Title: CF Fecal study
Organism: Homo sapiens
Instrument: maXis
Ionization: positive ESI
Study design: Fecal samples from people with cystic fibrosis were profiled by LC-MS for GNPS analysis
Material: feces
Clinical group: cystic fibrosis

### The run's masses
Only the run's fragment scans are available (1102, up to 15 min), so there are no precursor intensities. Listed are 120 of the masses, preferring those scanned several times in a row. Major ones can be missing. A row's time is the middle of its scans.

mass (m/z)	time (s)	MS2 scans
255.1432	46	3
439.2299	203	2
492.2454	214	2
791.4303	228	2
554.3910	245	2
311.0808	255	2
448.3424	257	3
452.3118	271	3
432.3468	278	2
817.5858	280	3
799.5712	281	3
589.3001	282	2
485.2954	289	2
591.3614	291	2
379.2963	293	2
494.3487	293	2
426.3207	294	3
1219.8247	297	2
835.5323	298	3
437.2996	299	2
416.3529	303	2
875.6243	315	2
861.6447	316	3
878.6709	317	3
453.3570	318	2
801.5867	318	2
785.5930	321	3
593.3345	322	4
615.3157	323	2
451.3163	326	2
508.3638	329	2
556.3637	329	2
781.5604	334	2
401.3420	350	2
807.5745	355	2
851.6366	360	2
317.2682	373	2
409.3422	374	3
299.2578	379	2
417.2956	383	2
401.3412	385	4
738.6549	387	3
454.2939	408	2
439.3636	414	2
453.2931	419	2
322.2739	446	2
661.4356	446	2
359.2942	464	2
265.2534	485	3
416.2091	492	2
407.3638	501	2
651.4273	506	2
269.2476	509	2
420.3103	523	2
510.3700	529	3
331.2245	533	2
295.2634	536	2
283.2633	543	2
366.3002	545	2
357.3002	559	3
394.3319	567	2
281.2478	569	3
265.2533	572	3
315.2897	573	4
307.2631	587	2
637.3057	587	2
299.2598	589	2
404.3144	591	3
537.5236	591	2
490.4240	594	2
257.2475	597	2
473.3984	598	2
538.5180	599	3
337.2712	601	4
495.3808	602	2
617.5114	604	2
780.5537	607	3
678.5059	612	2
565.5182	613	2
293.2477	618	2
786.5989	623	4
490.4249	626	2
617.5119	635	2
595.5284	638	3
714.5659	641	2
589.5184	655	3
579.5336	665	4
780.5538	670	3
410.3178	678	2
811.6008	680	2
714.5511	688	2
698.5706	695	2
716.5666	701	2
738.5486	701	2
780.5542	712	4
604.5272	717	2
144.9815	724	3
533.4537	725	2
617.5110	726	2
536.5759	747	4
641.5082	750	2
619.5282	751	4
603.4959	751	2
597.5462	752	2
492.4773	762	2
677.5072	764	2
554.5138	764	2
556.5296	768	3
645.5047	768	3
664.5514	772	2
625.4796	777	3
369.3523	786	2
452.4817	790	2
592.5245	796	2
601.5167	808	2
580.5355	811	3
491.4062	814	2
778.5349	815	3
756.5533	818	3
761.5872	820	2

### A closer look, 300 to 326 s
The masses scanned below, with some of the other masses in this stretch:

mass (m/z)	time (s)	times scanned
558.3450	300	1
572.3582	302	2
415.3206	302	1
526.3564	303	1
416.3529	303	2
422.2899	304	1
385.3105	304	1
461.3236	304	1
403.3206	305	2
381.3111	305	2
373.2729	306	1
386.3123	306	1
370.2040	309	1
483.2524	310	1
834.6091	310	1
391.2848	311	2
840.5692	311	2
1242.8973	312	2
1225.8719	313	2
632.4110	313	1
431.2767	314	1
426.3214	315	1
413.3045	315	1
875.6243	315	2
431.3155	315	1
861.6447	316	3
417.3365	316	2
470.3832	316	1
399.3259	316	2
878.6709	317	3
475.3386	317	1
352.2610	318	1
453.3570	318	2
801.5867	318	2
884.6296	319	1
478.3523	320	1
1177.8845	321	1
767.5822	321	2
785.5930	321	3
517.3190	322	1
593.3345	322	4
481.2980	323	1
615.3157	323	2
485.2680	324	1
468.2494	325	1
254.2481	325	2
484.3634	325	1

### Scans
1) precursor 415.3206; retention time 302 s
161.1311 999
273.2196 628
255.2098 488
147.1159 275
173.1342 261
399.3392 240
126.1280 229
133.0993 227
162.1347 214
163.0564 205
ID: Fragments with one fitting formula: 161.1311 C12H17+, 147.1159 C11H15+, 126.1280 C8H16N+.

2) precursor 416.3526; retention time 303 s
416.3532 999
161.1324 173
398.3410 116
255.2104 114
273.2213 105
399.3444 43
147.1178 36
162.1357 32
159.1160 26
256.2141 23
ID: Formula C27H45NO2, ion [M+H]+. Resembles Tomatidine (CC1CCC2(NC1)OC1CC3C4CCC5CC(O)CCC5(C)C4CCC3(C)C1C2C) but not peak for peak; possibly an isomer. Belongs to Lipids and lipid-like molecules / Steroids and steroid derivatives.
Fragment ions:
- 416.3532: precursor
- 398.3410: C27H44NO+ loss of H2O
- 273.2213: C19H29O+
- 255.2104: C19H27+
- 161.1324: C12H17+
- 159.1160: C12H15+

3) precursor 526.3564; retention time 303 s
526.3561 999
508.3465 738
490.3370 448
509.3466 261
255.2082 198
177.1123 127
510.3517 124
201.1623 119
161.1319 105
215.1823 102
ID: The ion is C29H52NO5S+. This scan alone may not settle the call.
Fragment ions:
- 526.3561: precursor
- 508.3465: C29H50NO4S+ loss of H2O
- 215.1823: C13H27S+
- 201.1623: C15H21+
- 161.1319: C12H17+

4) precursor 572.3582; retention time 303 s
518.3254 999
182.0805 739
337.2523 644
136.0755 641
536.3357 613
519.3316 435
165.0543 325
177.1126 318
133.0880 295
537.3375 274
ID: Formula C33H49NO7, ion [M+H]+. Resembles Tyr-CA (CC(CCC(=O)NC(Cc1ccc(O)cc1)C(=O)O)C1CCC2C3C(O)CC4CC(O)CCC4(C)C3CC(O)C12C) but not peak for peak; possibly an isomer. Ambiguous: Tyr-aMCA (CC(CCC(=O)NC(Cc1ccc(O)cc1)C(=O)O)C1CCC2C3C(O)C(O)C4CC(O)CCC4(C)C3CCC12C) fits too.
Fragment ions:
- 536.3357: C33H46NO5+ loss of 2 H2O
- 518.3254: C33H44NO4+ loss of 3 H2O
- 337.2523: C24H33O+
- 182.0805: C9H12NO3+
- 165.0543: C9H9O3+
- 136.0755: C8H10NO+

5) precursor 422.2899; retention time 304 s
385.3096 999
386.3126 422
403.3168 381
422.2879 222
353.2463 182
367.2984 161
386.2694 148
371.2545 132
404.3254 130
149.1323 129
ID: The ion is C24H40NO5+. This scan alone may not settle the call. Much of the strong signal is not assigned to this ion.

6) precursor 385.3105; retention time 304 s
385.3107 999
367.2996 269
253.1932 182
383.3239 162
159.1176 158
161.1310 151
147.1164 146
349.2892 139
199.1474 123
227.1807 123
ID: The ion is C26H41O2+.

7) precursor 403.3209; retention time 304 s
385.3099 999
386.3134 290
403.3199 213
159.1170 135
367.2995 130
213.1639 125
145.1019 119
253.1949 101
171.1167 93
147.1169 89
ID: The ion is C26H43O3+. Likely class: Steroids and steroid derivatives.
Fragment ions:
- 403.3199: precursor
- 385.3099: C26H41O2+ loss of H2O
- 367.2995: C26H39O+ loss of 2 H2O
- 213.1639: C16H21+
- 171.1167: C13H15+
- 159.1170: C12H15+
- 147.1169: C11H15+

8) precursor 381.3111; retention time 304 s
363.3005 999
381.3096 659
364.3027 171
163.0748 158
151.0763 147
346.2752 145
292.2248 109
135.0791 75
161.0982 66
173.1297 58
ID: Tentative composition C22H41N2O3+.
Fragment ions:
- 381.3096: precursor
- 363.3005: C22H39N2O2+ loss of H2O
- 292.2248: C18H30NO2+ loss of C4H11NO
- 163.0748: C10H11O2+
- 135.0791: C9H11O+

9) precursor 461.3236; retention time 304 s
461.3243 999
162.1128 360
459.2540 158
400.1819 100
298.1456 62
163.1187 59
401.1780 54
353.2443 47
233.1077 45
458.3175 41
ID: The ion is C26H46NaO5+. Another ion of the same compound would help confirm this.

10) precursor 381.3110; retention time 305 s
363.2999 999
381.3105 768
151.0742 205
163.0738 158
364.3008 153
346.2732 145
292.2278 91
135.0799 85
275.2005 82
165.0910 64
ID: Tentative composition C22H41N2O3+.
Fragment ions:
- 381.3105: precursor
- 363.2999: C22H39N2O2+ loss of H2O
- 346.2732: C22H36NO2+ loss of H2O + NH3
- 292.2278: C18H30NO2+ loss of C4H11NO
- 165.0910: C10H13O2+
- 151.0742: C9H11O2+
- 135.0799: C9H11O+

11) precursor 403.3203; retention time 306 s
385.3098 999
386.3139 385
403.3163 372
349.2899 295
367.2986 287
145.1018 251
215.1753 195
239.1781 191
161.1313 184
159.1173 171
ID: Tentatively CC(CCC(O)CCO)C1CCC2C3C(O)CC4CC(O)CCC4(C)C3CC(O)C12C or a related isomer (C26H46O5, [M+H-2H2O]+). Likely class: Steroids and steroid derivatives.
Fragment ions:
- 403.3163: precursor
- 385.3098: C26H41O2+ loss of H2O
- 367.2986: C26H39O+ loss of 2 H2O
- 349.2899: C26H37+ loss of 3 H2O
- 161.1313: C12H17+
- 159.1173: C12H15+

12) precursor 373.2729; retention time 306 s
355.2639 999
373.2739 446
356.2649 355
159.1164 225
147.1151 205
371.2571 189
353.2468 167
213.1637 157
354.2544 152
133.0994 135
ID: The ion is C24H37O3+. Likely class: Steroids and steroid derivatives.
Fragment ions:
- 373.2739: precursor
- 355.2639: C24H35O2+ loss of H2O
- 354.2544: C24H34O2+•
- 213.1637: C16H21+
- 159.1164: C12H15+

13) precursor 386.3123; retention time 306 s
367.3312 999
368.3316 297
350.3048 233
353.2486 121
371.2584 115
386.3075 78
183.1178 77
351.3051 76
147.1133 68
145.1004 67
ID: Fragments with one fitting formula: 145.1004 C11H13+.

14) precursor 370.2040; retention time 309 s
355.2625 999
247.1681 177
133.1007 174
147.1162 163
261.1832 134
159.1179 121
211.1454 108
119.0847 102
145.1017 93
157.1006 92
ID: The ion is C19H32NO4S+. This scan alone may not settle the call. Much of the strong signal is not assigned to this ion.

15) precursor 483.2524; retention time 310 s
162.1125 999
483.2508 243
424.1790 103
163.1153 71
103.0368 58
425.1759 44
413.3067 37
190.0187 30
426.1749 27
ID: Precursor loses C3H9N to 424.1790. Fragments with one fitting formula: 162.1125 C7H16NO3+.

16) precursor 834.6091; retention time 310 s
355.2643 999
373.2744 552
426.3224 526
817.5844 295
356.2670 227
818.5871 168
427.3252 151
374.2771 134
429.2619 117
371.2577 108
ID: The ion is C48H84NO10+. Likely class: Steroids and steroid derivatives.
Fragment ions:
- 818.5871: C48H82O10+•
- 817.5844: C48H81O10+ loss of NH3
- 429.2619: C26H37O5+
- 426.3224: C24H44NO5+
- 373.2744: C24H37O3+
- 371.2577: C24H35O3+

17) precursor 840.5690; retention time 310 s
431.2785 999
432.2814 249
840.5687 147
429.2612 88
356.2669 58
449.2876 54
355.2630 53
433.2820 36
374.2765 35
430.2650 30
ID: Tentative composition C48H80NaO10+. The selected precursor is its M+1 isotope peak.

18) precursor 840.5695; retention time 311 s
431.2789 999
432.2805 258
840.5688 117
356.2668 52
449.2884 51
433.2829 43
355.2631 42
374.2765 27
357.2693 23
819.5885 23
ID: Tentative composition C48H80NaO10+. The selected precursor is its M+1 isotope peak.

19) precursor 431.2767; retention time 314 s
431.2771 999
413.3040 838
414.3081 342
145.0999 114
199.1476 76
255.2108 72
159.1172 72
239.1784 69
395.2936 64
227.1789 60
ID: Tentative composition C24H40NaO5+.

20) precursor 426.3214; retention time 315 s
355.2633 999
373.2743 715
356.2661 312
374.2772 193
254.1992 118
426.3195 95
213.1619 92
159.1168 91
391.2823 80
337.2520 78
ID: cholic acid, C24H40O5, [M+NH4]+, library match (level 2). SMILES CC(CCC(=O)O)C1CCC2C3C(O)CC4CC(O)CCC4(C)C3CC(O)C12C. Compound class: Lipids and lipid-like molecules > Steroids and steroid derivatives.
Fragment ions:
- 426.3195: precursor
- 391.2823: C24H39O4+ loss of H2O + NH3
- 373.2743: C24H37O3+ loss of 2 H2O + NH3
- 355.2633: C24H35O2+
- 337.2520: C24H33O+
- 159.1168: C12H15+

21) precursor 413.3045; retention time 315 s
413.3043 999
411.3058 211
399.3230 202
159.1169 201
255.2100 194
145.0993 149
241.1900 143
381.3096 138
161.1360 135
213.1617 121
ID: The ion is C27H41O3+.

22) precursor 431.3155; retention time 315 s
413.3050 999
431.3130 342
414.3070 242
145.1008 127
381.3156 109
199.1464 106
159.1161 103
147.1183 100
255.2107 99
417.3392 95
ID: The ion is C27H43O4+. This scan alone may not settle the call.
Fragment ions:
- 431.3130: precursor
- 413.3050: C27H41O3+ loss of H2O
- 255.2107: C19H27+
- 199.1464: C15H19+
- 159.1161: C12H15+
- 145.1008: C11H13+

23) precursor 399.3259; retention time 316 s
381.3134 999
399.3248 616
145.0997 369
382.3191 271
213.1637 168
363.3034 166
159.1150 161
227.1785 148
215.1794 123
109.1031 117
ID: The ion is C27H43O2+. This scan alone may not settle the call.
Fragment ions:
- 399.3248: precursor
- 381.3134: C27H41O+ loss of H2O
- 363.3034: C27H39+ loss of 2 H2O
- 227.1785: C17H23+
- 215.1794: C16H23+
- 213.1637: C16H21+

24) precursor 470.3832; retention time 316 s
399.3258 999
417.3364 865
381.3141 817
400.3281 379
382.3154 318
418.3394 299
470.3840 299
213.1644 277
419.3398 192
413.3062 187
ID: Ion C27H52NO5+, likely [M+NH4]+ of C27H48O5; structure open. Likely class: Steroids and steroid derivatives.
Ranked candidates for C27H48O5 [M+NH4]+:
- 5beta-Bufol, CC(CCCC(C)(O)CO)C1CCC2C3C(O)CC4CC(O)CCC4(C)C3CC(O)C12C (14%)
- 5b-Cholestane-3a,7a,12a,24,25-pentol, CC(CCC(O)C(C)(C)O)C1CCC2C3C(O)CC4CC(O)CCC4(C)C3CC(O)C12C (8%)
- 5b-Cholestane-3a,7a,12a,23R,25-pentol, CC(CC(O)CC(C)(C)O)C1CCC2C3C(O)CC4CC(O)CCC4(C)C3CC(O)C12C (5%)
- 5beta-cholestane-3alpha,7alpha,12alpha,24,26-pentol, CC(CO)C(O)CCC(C)C1CCC2C3C(O)CC4CC(O)CCC4(C)C3CC(O)C12C (4%)
- none of these (69%)
Fragment ions:
- 470.3840: precursor
- 417.3364: C27H45O3+ loss of 2 H2O + NH3
- 399.3258: C27H43O2+
- 381.3141: C27H41O+
- 213.1644: C16H21+

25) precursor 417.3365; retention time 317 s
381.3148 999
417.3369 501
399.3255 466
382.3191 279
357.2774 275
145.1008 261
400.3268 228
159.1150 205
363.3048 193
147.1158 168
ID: Elutes with scan 24, and together they fit one molecule, C27H48O5, as [M+NH4]+ there and [M+H-2H2O]+ here. The ion is then C27H45O3+.
Fragment ions:
- 417.3369: precursor
- 399.3255: C27H43O2+ loss of H2O
- 381.3148: C27H41O+ loss of 2 H2O
- 363.3048: C27H39+ loss of 3 H2O
- 357.2774: C24H37O2+ loss of C3H8O
- 147.1158: C11H15+
- 145.1008: C11H13+

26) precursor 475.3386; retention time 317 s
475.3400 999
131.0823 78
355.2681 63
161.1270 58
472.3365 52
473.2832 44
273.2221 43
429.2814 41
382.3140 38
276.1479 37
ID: Appears at about the same time as scan 24, and together they fit one molecule, C27H48O5, as [M+NH4]+ there and [M+Na]+ here. The ion is then C27H48NaO5+.

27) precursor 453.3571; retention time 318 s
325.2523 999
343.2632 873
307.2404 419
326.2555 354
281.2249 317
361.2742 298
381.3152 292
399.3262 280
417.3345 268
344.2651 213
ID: Tentative composition C27H49O5+. Much of the strong signal is not assigned to this ion.

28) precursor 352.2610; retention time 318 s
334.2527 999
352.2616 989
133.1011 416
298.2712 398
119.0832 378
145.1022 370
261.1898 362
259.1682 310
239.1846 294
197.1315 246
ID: Fragments with one fitting formula: 133.1011 C10H13+.

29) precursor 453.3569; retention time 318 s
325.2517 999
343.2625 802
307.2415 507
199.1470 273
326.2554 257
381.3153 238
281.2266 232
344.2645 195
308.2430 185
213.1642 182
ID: Tentative composition C27H49O5+. Much of the strong signal is not assigned to this ion.

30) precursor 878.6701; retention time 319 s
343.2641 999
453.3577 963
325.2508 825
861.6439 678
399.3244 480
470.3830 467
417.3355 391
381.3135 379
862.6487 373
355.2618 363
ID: Precursor loses NH3 to 861.6439.

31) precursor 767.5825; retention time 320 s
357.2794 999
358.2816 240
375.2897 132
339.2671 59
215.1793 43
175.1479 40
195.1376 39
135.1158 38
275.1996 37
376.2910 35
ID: Ion C48H79O7+, likely [M+H]+ of C48H78O7; structure open. Likely class: Steroids and steroid derivatives.
Ranked candidates for C48H78O7 [M+H]+:
- CC(CCC(=O)OC1CCC2(C)C(C1)CC(O)C1C2CCC2(C)C(C(C)CCC(=O)O)CCC12)C1CCC2C3C(O)CC4CC(O)CCC4(C)C3CCC12C (12%)
- CC(CCC(=O)OC1CCC2(C)C(CCC3C2CC(O)C2(C)C(C(C)CCC(=O)O)CCC32)C1)C1CCC2C3CCC4CC(O)CCC4(C)C3CC(O)C12C (8%)
- CC(CCC(=O)O)C1CCC2C3C(O)CC4CC(OC(=O)CCC(C)C5CCC6C7CCC8CC(O)CCC8(C)C7CC(O)C56C)CCC4(C)C3CCC12C (3%)
- CC(CCC(=O)OC1CCC2(C)C(C1)CC(O)C1C2CCC2(C)C(C(C)CCC(=O)O)CCC12)C1CCC2C3CC(O)C4CC(O)CCC4(C)C3CCC12C (3%)
- CC(CCC(=O)OC1CC2CC(O)CCC2(C)C2CCC3(C)C(C(C)CCC(=O)O)CCC3C12)C1CCC2C3C(O)CC4CC(O)CCC4(C)C3CCC12C (3%)
- none of these (71%)
Fragment ions:
- 375.2897: C24H39O3+
- 357.2794: C24H37O2+
- 339.2671: C24H35O+
- 215.1793: C16H23+
- 175.1479: C13H19+

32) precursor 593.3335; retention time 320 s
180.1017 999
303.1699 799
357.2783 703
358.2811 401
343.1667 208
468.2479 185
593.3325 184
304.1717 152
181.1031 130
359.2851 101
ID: Ion C33H45N4O6+, likely [M+H]+ of C33H44N4O6; structure open. Likely class: Tetrapyrroles and derivatives.
Ranked candidates for C33H44N4O6 [M+H]+:
- Urobilinogen, CCC1=C(C)C(Cc2[nH]c(Cc3[nH]c(CC4NC(=O)C(C)=C4CC)c(C)c3CCC(=O)O)c(CCC(=O)O)c2C)NC1=O (48%)
- CCC1=C(C)C(Cc2[nH]c(Cc3[nH]c(CC4NC(=O)C(CC)=C4C)c(C)c3CCC(=O)O)c(CCC(=O)O)c2C)NC1=O (8%)
- none of these (44%)
Fragment ions:
- 593.3325: precursor
- 468.2479: C26H34N3O5+
- 357.2783: C24H37O2+
- 303.1699: C17H23N2O3+
- 180.1017: C10H14NO2+

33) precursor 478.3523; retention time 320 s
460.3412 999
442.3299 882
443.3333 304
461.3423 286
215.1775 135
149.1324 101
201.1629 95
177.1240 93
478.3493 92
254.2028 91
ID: Ion C28H48NO5+, likely [M+H]+ of C28H47NO5; structure open. Likely class: Steroids and steroid derivatives.
Ranked candidates for C28H47NO5 [M+H]+:
- CC(CNC(=O)CCC(C)C1CCC2C3C(O)CC4CC(O)CCC4(C)C3CCC12C)C(=O)O (8%)
- CCOC(=O)CNC(=O)CCC(C)C1CCC2C3CCC4CC(O)CCC4(C)C3CC(O)C12C (7%)
- CCOC(=O)CNC(=O)CCC(C)C1CCC2C3C(O)CC4CC(O)CCC4(C)C3CCC12C (7%)
- CC(CC(=O)O)NC(=O)CCC(C)C1CCC2C3C(O)CC4CC(O)CCC4(C)C3CCC12C (6%)
- COC(=O)CCNC(=O)CCC(C)C1CCC2C3C(O)CC4CC(O)CCC4(C)C3CCC12C (4%)
- none of these (68%)
Fragment ions:
- 478.3493: precursor
- 460.3412: C28H46NO4+ loss of H2O
- 442.3299: C28H44NO3+ loss of 2 H2O
- 201.1629: C15H21+
- 149.1324: C11H17+

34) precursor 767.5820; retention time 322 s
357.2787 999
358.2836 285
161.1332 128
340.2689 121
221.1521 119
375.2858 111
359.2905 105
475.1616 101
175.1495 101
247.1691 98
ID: Ion C48H79O7+, likely [M+H]+ of C48H78O7; structure open. Likely class: Steroids and steroid derivatives.
Ranked candidates for C48H78O7 [M+H]+:
- CC(CCC(=O)OC1CCC2(C)C(C1)CC(O)C1C2CCC2(C)C(C(C)CCC(=O)O)CCC12)C1CCC2C3C(O)CC4CC(O)CCC4(C)C3CCC12C (12%)
- CC(CCC(=O)OC1CCC2(C)C(CCC3C2CC(O)C2(C)C(C(C)CCC(=O)O)CCC32)C1)C1CCC2C3CCC4CC(O)CCC4(C)C3CC(O)C12C (8%)
- CC(CCC(=O)O)C1CCC2C3C(O)CC4CC(OC(=O)CCC(C)C5CCC6C7CCC8CC(O)CCC8(C)C7CC(O)C56C)CCC4(C)C3CCC12C (3%)
- CC(CCC(=O)OC1CCC2(C)C(C1)CC(O)C1C2CCC2(C)C(C(C)CCC(=O)O)CCC12)C1CCC2C3CC(O)C4CC(O)CCC4(C)C3CCC12C (3%)
- CC(CCC(=O)OC1CC2CC(O)CCC2(C)C2CCC3(C)C(C(C)CCC(=O)O)CCC3C12)C1CCC2C3C(O)CC4CC(O)CCC4(C)C3CCC12C (3%)
- none of these (71%)
Fragment ions:
- 357.2787: C24H37O2+
- 247.1691: C16H23O2+
- 221.1521: C14H21O2+

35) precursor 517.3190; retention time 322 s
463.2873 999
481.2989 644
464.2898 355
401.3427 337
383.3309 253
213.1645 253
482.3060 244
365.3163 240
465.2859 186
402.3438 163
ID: Ion C27H49O7S+, likely [M+H]+ of C27H48O7S; structure open. Likely class: Steroids and steroid derivatives.
Ranked candidates for C27H48O7S [M+H]+:
- CC(CCCC(C)C1CCC2C3C(O)CC4CC(O)CCC4(C)C3CC(O)C12C)COS(=O)(=O)O (in silico) (11%)
- none of these (89%)
Fragment ions:
- 482.3060: C27H46O5S+•
- 481.2989: C27H45O5S+ loss of 2 H2O
- 465.2859: C23H45O7S+ loss of C4H4
- 463.2873: C27H43O4S+ loss of 3 H2O
- 401.3427: C24H49O2S+

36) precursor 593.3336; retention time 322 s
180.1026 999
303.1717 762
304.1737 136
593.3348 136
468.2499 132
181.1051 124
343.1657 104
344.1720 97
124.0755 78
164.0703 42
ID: Ion C33H45N4O6+, likely [M+H]+ of C33H44N4O6; structure open.

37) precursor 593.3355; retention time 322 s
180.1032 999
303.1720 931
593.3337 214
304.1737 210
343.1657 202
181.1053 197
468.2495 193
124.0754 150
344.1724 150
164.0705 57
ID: Ion C33H45N4O6+, likely [M+H]+ of C33H44N4O6; structure open. Likely class: Tetrapyrroles and derivatives.
Ranked candidates for C33H44N4O6 [M+H]+:
- Urobilinogen, CCC1=C(C)C(Cc2[nH]c(Cc3[nH]c(CC4NC(=O)C(C)=C4CC)c(C)c3CCC(=O)O)c(CCC(=O)O)c2C)NC1=O (47%)
- CCC1=C(C)C(Cc2[nH]c(Cc3[nH]c(CC4NC(=O)C(CC)=C4C)c(C)c3CCC(=O)O)c(CCC(=O)O)c2C)NC1=O (14%)
- none of these (39%)
Fragment ions:
- 593.3337: precursor
- 344.1724: C19H24N2O4+•
- 343.1657: C19H23N2O4+
- 164.0705: C9H10NO2+
- 124.0754: C7H10NO+

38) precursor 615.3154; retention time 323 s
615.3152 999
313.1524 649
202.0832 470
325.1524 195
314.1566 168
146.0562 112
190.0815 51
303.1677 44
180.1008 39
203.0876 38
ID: Appears at about the same time as scan 32, and together they fit one molecule, C33H44N4O6, as [M+H]+ there and [M+Na]+ here. Likely Urobilinogen, CCC1=C(C)C(Cc2[nH]c(Cc3[nH]c(CC4NC(=O)C(C)=C4CC)c(C)c3CCC(=O)O)c(CCC(=O)O)c2C)NC1=O (C33H44N4O6, [M+Na]+). Likely class: Tetrapyrroles and derivatives.
Ranked candidates for C33H44N4O6 [M+Na]+:
- Urobilinogen, CCC1=C(C)C(Cc2[nH]c(Cc3[nH]c(CC4NC(=O)C(C)=C4CC)c(C)c3CCC(=O)O)c(CCC(=O)O)c2C)NC1=O (71%)
- CCC1=C(C)C(Cc2[nH]c(Cc3[nH]c(CC4NC(=O)C(CC)=C4C)c(C)c3CCC(=O)O)c(CCC(=O)O)c2C)NC1=O (8%)
- none of these (21%)
Fragment ions:
- 615.3152: precursor
- 202.0832: C10H13NNaO2+
- 190.0815: C6H12N3O4+
- 180.1008: C10H14NO2+
- 146.0562: C4H8N3O3+

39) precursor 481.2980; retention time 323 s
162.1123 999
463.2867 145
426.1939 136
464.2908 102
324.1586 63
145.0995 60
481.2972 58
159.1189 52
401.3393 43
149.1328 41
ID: Precursor loses H2O to 463.2867. Fragments with one fitting formula: 162.1123 C7H16NO3+.

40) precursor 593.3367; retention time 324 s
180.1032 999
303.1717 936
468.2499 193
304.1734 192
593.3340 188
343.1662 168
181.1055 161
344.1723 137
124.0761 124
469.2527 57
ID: Comes out with scan 38, and together they fit one molecule, C33H44N4O6, as [M+Na]+ there and [M+H]+ here. That would make the ion C33H45N4O6+.
Ranked candidates for C33H44N4O6 [M+H]+:
- Urobilinogen, CCC1=C(C)C(Cc2[nH]c(Cc3[nH]c(CC4NC(=O)C(C)=C4CC)c(C)c3CCC(=O)O)c(CCC(=O)O)c2C)NC1=O (47%)
- CCC1=C(C)C(Cc2[nH]c(Cc3[nH]c(CC4NC(=O)C(CC)=C4C)c(C)c3CCC(=O)O)c(CCC(=O)O)c2C)NC1=O (14%)
- none of these (39%)
Fragment ions:
- 593.3340: precursor
- 344.1723: C19H24N2O4+•
- 303.1717: C20H21N3+•
- 124.0761: C7H10NO+

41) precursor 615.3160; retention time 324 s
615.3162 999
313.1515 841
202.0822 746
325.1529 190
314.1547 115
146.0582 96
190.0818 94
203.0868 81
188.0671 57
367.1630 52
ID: Comes out with scan 32, and the two masses fit one molecule, C33H44N4O6, as [M+H]+ there and [M+Na]+ here. Likely Urobilinogen, CCC1=C(C)C(Cc2[nH]c(Cc3[nH]c(CC4NC(=O)C(C)=C4CC)c(C)c3CCC(=O)O)c(CCC(=O)O)c2C)NC1=O (C33H44N4O6, [M+Na]+). Likely class: Tetrapyrroles and derivatives.
Ranked candidates for C33H44N4O6 [M+Na]+:
- Urobilinogen, CCC1=C(C)C(Cc2[nH]c(Cc3[nH]c(CC4NC(=O)C(C)=C4CC)c(C)c3CCC(=O)O)c(CCC(=O)O)c2C)NC1=O (71%)
- CCC1=C(C)C(Cc2[nH]c(Cc3[nH]c(CC4NC(=O)C(CC)=C4C)c(C)c3CCC(=O)O)c(CCC(=O)O)c2C)NC1=O (8%)
- none of these (21%)
Fragment ions:
- 615.3162: precursor
- 190.0818: C6H12N3O4+

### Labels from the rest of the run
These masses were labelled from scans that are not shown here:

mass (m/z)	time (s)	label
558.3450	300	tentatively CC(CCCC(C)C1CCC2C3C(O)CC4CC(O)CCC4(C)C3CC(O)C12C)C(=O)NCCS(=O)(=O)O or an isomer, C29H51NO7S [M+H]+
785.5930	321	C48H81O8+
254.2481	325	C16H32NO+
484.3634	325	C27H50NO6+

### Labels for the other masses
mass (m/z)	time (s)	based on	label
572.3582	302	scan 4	tentatively Tyr-CA or an isomer, C33H49NO7 [M+H]+
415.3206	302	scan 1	not assigned
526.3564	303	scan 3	probably C29H52NO5S+
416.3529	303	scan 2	tentatively Tomatidine or an isomer, C27H45NO2 [M+H]+
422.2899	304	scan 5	probably C24H40NO5+ (the spectrum may be mixed)
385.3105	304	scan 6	probably C26H41O2+
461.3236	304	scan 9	probably C26H46NaO5+
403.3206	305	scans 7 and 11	tentatively CC(CCC(O)CCO)C1CCC2C3C(O)CC4CC(O)CCC4(C)C3CC(O)C12C or an isomer, C26H46O5 [M+H-2H2O]+
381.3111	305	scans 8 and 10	tentatively C22H41N2O3+
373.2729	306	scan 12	C24H37O3+
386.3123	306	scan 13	not assigned
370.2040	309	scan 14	probably C19H32NO4S+ (the spectrum may be mixed)
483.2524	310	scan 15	not assigned
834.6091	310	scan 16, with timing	probably [2M+NH4]+ of the molecule that gives 426.3214 (putatively cholic acid)
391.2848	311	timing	probably [M+H-H2O]+ of the molecule that gives 426.3214 (putatively cholic acid)
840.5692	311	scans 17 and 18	perhaps an isotope peak of C48H80NaO10+
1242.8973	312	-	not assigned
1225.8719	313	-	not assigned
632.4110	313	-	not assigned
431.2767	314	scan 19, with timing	probably [M+Na]+ of the molecule that gives 426.3214 (putatively cholic acid)
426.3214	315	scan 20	putatively cholic acid, C24H40O5 [M+NH4]+
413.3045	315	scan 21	probably C27H41O3+
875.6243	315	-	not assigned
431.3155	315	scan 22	probably C27H43O4+
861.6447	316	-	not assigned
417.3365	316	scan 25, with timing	probably [M+H-2H2O]+ of the molecule that gives 470.3832 (C27H48O5)
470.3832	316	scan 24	probably C27H48O5 [M+NH4]+
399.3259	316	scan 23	probably C27H43O2+
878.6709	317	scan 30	not assigned
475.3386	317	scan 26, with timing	probably [M+Na]+ of the molecule that gives 470.3832 (C27H48O5)
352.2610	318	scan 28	not assigned
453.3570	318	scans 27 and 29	tentatively C27H49O5+ (the spectrum may be mixed)
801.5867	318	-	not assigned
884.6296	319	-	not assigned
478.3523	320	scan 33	probably C28H47NO5 [M+H]+
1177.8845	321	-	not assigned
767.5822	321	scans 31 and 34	probably C48H78O7 [M+H]+
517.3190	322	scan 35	probably C27H48O7S [M+H]+
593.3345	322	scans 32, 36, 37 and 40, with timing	probably [M+H]+ of the molecule that gives 615.3157 (likely Urobilinogen)
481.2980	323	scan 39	not assigned
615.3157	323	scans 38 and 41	likely Urobilinogen, C33H44N4O6 [M+Na]+
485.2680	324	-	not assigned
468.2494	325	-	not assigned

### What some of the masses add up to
- At 315 s, 4 masses probably come from one molecule, putatively cholic acid (C24H40O5): 426.3214 [M+NH4]+, 431.2767 [M+Na]+, 391.2848 [M+H-H2O]+ and 834.6091 [2M+NH4]+.
- At 316 s, 3 masses probably come from one molecule, C27H48O5: 470.3832 [M+NH4]+, 475.3386 [M+Na]+ and 417.3365 [M+H-2H2O]+.
- At 323 s, 2 masses probably come from one molecule, likely Urobilinogen (C33H44N4O6): 615.3157 [M+Na]+ and 593.3345 [M+H]+.